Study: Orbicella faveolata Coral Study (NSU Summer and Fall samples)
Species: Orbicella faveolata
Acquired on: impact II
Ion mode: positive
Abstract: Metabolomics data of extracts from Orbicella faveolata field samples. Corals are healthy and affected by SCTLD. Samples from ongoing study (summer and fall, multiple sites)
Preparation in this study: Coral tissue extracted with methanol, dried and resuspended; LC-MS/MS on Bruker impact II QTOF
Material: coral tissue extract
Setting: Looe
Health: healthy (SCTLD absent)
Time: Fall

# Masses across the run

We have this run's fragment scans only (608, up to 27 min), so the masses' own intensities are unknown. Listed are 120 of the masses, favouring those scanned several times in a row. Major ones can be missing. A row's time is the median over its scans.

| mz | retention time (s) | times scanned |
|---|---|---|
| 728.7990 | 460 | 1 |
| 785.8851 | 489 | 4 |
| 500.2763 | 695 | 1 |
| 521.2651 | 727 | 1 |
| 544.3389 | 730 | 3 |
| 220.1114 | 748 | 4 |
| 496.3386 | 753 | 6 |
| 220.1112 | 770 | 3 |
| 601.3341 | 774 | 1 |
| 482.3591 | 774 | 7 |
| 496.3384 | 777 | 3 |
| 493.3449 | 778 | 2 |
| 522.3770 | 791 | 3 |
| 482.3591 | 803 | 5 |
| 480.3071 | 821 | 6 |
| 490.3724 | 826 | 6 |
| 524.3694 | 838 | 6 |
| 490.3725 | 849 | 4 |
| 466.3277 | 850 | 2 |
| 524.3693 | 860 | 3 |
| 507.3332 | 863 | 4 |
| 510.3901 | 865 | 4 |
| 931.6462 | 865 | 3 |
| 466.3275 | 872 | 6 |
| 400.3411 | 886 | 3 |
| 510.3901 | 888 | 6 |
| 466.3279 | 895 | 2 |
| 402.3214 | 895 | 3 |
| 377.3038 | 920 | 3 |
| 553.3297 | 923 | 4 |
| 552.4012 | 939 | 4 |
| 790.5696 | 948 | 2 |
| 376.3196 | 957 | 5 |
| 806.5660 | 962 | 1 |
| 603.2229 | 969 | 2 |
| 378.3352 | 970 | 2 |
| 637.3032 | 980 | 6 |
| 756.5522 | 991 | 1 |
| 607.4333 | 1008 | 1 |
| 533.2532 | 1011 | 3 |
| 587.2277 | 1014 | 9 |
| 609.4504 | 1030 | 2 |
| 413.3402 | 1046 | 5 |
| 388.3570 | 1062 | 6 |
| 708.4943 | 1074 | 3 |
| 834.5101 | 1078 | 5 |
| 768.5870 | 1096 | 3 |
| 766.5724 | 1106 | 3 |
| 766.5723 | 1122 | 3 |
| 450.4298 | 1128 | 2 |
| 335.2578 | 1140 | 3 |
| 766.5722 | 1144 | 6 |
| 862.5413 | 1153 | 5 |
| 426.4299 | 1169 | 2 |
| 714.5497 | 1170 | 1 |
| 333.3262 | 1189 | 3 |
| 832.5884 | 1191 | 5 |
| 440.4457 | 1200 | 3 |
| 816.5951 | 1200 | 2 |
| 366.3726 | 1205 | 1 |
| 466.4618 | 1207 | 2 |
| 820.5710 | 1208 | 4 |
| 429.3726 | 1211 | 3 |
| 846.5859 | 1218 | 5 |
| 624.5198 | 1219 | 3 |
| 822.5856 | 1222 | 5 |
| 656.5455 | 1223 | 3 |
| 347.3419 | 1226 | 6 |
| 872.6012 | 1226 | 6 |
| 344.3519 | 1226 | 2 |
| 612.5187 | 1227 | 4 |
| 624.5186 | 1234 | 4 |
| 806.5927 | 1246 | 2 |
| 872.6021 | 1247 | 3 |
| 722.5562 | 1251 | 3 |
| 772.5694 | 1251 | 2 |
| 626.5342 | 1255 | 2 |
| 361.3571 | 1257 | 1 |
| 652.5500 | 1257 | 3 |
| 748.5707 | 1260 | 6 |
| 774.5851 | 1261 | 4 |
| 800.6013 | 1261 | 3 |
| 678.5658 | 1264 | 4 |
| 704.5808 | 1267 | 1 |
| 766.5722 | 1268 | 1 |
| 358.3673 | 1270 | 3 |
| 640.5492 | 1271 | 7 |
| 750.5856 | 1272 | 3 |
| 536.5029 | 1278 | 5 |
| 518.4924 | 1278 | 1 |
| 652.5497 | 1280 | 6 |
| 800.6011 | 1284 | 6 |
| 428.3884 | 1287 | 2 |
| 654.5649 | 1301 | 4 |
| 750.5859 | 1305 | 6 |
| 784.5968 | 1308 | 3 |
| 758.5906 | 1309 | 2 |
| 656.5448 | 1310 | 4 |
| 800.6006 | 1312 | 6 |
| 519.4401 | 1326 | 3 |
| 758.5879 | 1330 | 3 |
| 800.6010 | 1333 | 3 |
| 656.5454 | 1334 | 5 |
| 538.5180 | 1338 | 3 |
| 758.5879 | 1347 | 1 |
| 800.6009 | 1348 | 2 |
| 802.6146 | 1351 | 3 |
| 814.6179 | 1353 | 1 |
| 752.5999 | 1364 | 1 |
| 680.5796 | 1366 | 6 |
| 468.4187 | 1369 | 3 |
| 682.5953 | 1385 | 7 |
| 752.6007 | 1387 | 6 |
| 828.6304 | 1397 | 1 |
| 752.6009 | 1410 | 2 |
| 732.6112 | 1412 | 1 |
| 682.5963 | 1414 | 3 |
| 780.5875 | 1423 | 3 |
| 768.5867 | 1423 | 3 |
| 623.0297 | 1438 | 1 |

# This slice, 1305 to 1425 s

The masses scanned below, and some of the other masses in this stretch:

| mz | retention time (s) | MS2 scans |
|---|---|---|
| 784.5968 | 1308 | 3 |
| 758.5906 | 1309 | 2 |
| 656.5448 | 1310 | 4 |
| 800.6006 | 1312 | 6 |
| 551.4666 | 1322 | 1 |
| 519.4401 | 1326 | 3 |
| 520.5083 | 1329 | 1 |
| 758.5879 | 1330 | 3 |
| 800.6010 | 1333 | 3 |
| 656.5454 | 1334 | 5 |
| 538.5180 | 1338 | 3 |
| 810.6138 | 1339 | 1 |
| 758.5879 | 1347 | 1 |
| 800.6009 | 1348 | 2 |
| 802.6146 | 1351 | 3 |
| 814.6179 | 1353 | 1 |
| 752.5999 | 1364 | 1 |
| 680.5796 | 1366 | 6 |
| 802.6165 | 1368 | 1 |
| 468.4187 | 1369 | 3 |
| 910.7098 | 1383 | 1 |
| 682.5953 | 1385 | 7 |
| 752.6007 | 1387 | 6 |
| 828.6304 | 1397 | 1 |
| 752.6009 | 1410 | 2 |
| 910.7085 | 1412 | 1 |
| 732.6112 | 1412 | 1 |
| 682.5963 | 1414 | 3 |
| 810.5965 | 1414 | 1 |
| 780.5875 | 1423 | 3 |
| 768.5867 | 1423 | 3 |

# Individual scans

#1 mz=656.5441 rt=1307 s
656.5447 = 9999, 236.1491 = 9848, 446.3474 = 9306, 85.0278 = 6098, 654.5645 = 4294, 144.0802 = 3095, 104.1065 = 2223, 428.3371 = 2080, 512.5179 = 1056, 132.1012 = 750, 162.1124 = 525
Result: Best ion formula, uncertain: C38H74NO7+.
Peaks:
  656.5447 precursor
  512.5179 C36H66N+
  446.3474 C24H48NO6+
  428.3371 C24H46NO5+
  236.1491 C10H22NO5+
  162.1124 C7H16NO3+
  144.0802 C10H10N+
  132.1012 C6H14NO2+
  104.1065 C5H14NO+
  85.0278 C4H5O2+

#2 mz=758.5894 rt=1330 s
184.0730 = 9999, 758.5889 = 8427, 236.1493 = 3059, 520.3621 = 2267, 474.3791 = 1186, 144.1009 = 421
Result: Lipid: DGTS 36:5 (C46H79NO7, [M+H]+).
Peaks:
  758.5889 precursor
  520.3621 C30H50NO6+
  474.3791 C26H52NO6+
  236.1493 C10H22NO5+
  144.1009 C7H14NO2+

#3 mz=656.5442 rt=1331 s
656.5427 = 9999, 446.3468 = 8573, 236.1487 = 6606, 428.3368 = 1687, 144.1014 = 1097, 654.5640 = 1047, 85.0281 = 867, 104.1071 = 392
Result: Fragments are those of a DGTS or DGTA betaine lipid. Mass fits DGTS 28:0, C38H73NO7, as [M+H]+.
Peaks:
  656.5427 precursor
  446.3468 C24H48NO6+
  428.3368 C24H46NO5+
  236.1487 C10H22NO5+
  144.1014 C7H14NO2+
  85.0281 C4H5O2+

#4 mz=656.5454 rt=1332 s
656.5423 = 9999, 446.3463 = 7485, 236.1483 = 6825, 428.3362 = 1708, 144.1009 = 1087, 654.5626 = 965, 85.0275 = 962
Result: DGTS 28:0, C38H73NO7, [M+H]+; DGTS or DGTA betaine lipid by its class-specific fragments.
Peaks:
  656.5423 precursor
  446.3463 C24H48NO6+
  428.3362 C24H46NO5+
  236.1483 C10H22NO5+
  144.1009 C7H14NO2+
  85.0275 C4H5O2+

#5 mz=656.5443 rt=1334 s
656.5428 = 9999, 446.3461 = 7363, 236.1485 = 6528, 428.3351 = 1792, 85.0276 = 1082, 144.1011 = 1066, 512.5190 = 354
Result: Lipid: DGTS 28:0 (C38H73NO7, [M+H]+). Sum composition; the individual chains are not resolved.
Peaks:
  656.5428 precursor
  512.5190 C36H66N+
  446.3461 C24H48NO6+
  428.3351 C24H46NO5+
  236.1485 C10H22NO5+
  144.1011 C7H14NO2+
  85.0276 C4H5O2+

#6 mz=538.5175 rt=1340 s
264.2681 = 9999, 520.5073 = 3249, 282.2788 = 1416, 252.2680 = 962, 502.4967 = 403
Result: [M+H]+ of Cer 18:1;O2/16:0, C34H67NO3 (rule-based lipid annotation).
Peaks:
  520.5073 C34H66NO2+
  502.4967 C34H64NO+
  282.2788 C18H36NO+
  264.2681 C18H34N+
  252.2680 C17H34N+

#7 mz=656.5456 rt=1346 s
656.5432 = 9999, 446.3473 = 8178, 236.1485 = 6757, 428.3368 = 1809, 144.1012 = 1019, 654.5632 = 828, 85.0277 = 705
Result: DGTS or DGTA betaine lipid; DGTS 28:0; C38H73NO7; [M+H]+.
Peaks:
  656.5432 precursor
  446.3473 C24H48NO6+
  428.3368 C24H46NO5+
  236.1485 C10H22NO5+
  144.1012 C7H14NO2+
  85.0277 C4H5O2+

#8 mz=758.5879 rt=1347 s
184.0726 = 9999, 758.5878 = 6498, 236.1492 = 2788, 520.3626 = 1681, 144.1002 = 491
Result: DGTS 36:5, C46H79NO7, [M+H]+; DGTS or DGTA betaine lipid by its class-specific fragments.
Peaks:
  758.5878 precursor
  520.3626 C30H50NO6+
  236.1492 C10H22NO5+

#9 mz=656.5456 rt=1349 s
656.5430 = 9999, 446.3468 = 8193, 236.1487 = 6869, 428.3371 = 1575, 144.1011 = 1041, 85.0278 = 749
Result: Fragments are those of a DGTS or DGTA betaine lipid. Mass fits DGTS 28:0, C38H73NO7, as [M+H]+. Only the total of carbons and double bonds is known.
Peaks:
  656.5430 precursor
  446.3468 C24H48NO6+
  428.3371 C24H46NO5+
  236.1487 C10H22NO5+
  144.1011 C7H14NO2+
  85.0278 C4H5O2+

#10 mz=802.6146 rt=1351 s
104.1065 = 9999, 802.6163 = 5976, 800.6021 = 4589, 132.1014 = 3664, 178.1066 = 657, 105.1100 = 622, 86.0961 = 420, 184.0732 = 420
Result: C48H84NO8+; most likely C48H83NO8 as [M+H]+. No structure assigned. Class: Glycerolipids.
Peaks:
  802.6163 precursor
  178.1066 C7H16NO4+
  132.1014 C6H14NO2+
  104.1065 C5H14NO+
  86.0961 C5H12N+

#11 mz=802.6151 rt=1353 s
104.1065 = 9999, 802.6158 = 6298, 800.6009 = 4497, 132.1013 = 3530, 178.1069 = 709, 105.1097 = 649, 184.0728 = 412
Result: C48H84NO8+; most likely C48H83NO8 as [M+H]+. No structure assigned. Class: Glycerolipids.
Peaks:
  802.6158 precursor
  178.1069 C7H16NO4+
  132.1013 C6H14NO2+
  104.1065 C5H14NO+

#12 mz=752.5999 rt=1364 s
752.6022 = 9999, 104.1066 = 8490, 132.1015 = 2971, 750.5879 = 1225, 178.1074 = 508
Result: Best ion formula, uncertain: C44H82NO8+.
Peaks:
  752.6022 precursor
  178.1074 C7H16NO4+
  132.1015 C6H14NO2+
  104.1066 C5H14NO+

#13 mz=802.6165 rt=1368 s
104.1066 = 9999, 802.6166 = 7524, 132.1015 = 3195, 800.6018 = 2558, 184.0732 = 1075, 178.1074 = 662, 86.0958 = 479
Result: C48H84NO8+; most likely C48H83NO8 as [M+H]+. No structure assigned.
Peaks:
  802.6166 precursor
  178.1074 C7H16NO4+
  132.1015 C6H14NO2+
  104.1066 C5H14NO+
  86.0958 C5H12N+

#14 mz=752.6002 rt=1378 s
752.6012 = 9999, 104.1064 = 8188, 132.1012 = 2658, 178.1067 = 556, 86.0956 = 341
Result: Best ion formula, uncertain: C44H82NO8+.
Peaks:
  752.6012 precursor
  178.1067 C7H16NO4+
  132.1012 C6H14NO2+
  104.1064 C5H14NO+
  86.0956 C5H12N+

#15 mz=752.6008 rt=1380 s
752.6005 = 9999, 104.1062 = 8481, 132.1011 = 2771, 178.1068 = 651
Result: Best ion formula, uncertain: C44H82NO8+.
Peaks:
  752.6005 precursor
  178.1068 C7H16NO4+
  132.1011 C6H14NO2+
  104.1062 C5H14NO+

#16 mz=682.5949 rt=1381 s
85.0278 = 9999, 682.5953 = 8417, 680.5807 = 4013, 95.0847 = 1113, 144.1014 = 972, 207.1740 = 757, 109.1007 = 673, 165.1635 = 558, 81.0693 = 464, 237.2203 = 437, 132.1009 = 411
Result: Precursor ion composition C41H80NO6+; no structure assigned.
Peaks:
  682.5953 precursor
  237.2203 C16H29O+
  207.1740 C14H23O+
  165.1635 C12H21+
  109.1007 C8H13+
  95.0847 C7H11+
  85.0278 C4H5O2+
  81.0693 C6H9+

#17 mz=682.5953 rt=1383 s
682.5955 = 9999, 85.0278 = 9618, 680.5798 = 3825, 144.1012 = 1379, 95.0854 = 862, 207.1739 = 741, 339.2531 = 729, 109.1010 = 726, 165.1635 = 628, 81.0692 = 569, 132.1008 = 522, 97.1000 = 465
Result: Level 4: C41H80NO6+.
Peaks:
  682.5955 precursor
  339.2531 C20H35O4+
  207.1739 C14H23O+
  165.1635 C12H21+
  109.1010 C8H13+
  97.1000 C7H13+
  95.0854 C7H11+
  85.0278 C4H5O2+
  81.0692 C6H9+

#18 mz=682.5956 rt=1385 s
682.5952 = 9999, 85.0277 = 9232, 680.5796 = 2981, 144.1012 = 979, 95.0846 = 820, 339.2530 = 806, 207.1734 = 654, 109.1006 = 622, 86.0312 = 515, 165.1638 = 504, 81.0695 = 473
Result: Formula only (level 4): ion C41H80NO6+; adduct uncertain.
Peaks:
  682.5952 precursor
  339.2530 C20H35O4+
  207.1734 C14H23O+
  165.1638 C12H21+
  109.1006 C8H13+
  95.0846 C7H11+
  85.0277 C4H5O2+
  81.0695 C6H9+

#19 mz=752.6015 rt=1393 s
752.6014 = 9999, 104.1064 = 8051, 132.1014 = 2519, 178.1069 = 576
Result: Best ion formula, uncertain: C44H82NO8+.
Peaks:
  752.6014 precursor
  178.1069 C7H16NO4+
  132.1014 C6H14NO2+
  104.1064 C5H14NO+

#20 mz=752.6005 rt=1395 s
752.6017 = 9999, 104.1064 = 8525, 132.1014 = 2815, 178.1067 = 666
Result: Best ion formula, uncertain: C44H82NO8+.
Peaks:
  752.6017 precursor
  178.1067 C7H16NO4+
  132.1014 C6H14NO2+
  104.1064 C5H14NO+

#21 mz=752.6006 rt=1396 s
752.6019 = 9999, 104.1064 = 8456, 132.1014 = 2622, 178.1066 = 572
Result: Best ion formula, uncertain: C44H82NO8+.
Peaks:
  752.6019 precursor
  178.1066 C7H16NO4+
  132.1014 C6H14NO2+
  104.1064 C5H14NO+

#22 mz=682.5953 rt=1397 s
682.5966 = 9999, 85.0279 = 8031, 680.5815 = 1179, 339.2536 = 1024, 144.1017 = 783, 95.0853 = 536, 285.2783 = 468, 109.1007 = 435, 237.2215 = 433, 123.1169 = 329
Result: Formula only (level 4): ion C41H80NO6+; adduct uncertain.
Peaks:
  682.5966 precursor
  339.2536 C23H33NO+•
  285.2783 C18H37O2+
  237.2215 C16H29O+
  123.1169 C9H15+
  109.1007 C8H13+
  95.0853 C7H11+
  85.0279 C4H5O2+

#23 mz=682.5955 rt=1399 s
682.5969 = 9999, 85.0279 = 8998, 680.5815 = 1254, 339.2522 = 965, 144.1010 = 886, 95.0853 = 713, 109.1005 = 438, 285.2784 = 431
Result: Level 4: C41H80NO6+.
Peaks:
  682.5969 precursor
  339.2522 C20H35O4+
  285.2784 C18H37O2+
  109.1005 C8H13+
  95.0853 C7H11+
  85.0279 C4H5O2+

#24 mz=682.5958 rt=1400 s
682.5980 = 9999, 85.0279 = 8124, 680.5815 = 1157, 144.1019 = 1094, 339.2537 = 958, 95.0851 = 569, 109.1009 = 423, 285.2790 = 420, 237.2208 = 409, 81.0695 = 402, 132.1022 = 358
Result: Level 4: C41H80NO6+.
Peaks:
  682.5980 precursor
  339.2537 C23H33NO+•
  285.2790 C18H37O2+
  237.2208 C16H29O+
  109.1009 C8H13+
  95.0851 C7H11+
  85.0279 C4H5O2+
  81.0695 C6H9+

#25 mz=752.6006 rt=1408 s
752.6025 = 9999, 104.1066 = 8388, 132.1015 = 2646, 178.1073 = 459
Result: Best ion formula, uncertain: C44H82NO8+.
Peaks:
  752.6025 precursor
  178.1073 C7H16NO4+
  132.1015 C6H14NO2+
  104.1066 C5H14NO+

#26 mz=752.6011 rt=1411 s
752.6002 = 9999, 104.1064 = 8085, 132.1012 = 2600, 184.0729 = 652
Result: Best ion formula, uncertain: C44H82NO8+.
Peaks:
  752.6002 precursor
  132.1012 C6H14NO2+
  104.1064 C5H14NO+

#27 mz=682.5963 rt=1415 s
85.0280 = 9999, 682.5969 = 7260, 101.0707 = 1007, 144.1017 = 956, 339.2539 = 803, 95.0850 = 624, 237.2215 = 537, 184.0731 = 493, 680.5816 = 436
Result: Level 4: C41H80NO6+.
Peaks:
  682.5969 precursor
  237.2215 C16H29O+
  95.0850 C7H11+
  85.0280 C4H5O2+

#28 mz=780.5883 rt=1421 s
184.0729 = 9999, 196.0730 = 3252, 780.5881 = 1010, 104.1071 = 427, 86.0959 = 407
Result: C45H83NO7P+; most likely C45H82NO7P as [M+H]+. No structure assigned. Class: Glycerophospholipids.
Peaks:
  780.5881 precursor
  196.0730 C6H15NO4P+
  184.0729 C5H15NO4P+
  104.1071 C5H14NO+
  86.0959 C5H12N+

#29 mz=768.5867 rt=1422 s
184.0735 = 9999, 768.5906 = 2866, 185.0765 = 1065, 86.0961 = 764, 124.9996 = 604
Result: [M+H]+ of PC O-36:4, C44H82NO7P (rule-based lipid annotation).
Peaks:
  768.5906 precursor
  184.0735 C5H15NO4P+
  124.9996 C2H6O4P+
  86.0961 C5H12N+

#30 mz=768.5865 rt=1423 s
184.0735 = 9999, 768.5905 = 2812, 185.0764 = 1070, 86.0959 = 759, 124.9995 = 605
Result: [M+H]+ of PC O-36:4, C44H82NO7P (rule-based lipid annotation). Sum composition; the individual chains are not resolved.
Peaks:
  768.5905 precursor
  184.0735 C5H15NO4P+
  124.9995 C2H6O4P+
  86.0959 C5H12N+

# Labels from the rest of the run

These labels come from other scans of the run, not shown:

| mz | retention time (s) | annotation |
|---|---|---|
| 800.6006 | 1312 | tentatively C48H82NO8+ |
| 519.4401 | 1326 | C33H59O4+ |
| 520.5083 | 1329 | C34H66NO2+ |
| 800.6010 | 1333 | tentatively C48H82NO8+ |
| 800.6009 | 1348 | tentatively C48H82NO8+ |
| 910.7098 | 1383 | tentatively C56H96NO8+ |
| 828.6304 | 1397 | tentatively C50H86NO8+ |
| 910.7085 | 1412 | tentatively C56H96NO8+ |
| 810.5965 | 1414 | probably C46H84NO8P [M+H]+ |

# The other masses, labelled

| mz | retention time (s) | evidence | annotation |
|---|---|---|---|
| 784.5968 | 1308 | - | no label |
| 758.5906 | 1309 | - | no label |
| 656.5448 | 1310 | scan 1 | tentatively C38H74NO7+ |
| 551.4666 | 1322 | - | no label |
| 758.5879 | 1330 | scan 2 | DGTS 36:5, C46H79NO7 [M+H]+ |
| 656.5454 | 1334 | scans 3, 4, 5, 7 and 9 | DGTS 28:0, C38H73NO7 [M+H]+ |
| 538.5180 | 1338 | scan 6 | Cer 18:1;O2/16:0, C34H67NO3 [M+H]+ |
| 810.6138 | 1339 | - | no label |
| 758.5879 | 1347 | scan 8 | DGTS 36:5, C46H79NO7 [M+H]+ |
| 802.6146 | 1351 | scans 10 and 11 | probably C48H83NO8 [M+H]+ |
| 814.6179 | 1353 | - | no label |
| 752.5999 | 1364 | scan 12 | tentatively C44H82NO8+ |
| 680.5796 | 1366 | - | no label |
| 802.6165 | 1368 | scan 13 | probably C48H83NO8 [M+H]+ |
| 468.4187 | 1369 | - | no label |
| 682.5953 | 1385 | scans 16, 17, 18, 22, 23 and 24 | C41H80NO6+ |
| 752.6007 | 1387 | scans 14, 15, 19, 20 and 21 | tentatively C44H82NO8+ |
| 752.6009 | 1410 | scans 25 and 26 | tentatively C44H82NO8+ |
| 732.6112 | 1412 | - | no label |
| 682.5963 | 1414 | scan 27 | C41H80NO6+ |
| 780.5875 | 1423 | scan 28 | probably C45H82NO7P [M+H]+ |
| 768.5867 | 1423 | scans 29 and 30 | PC O-36:4, C44H82NO7P [M+H]+ |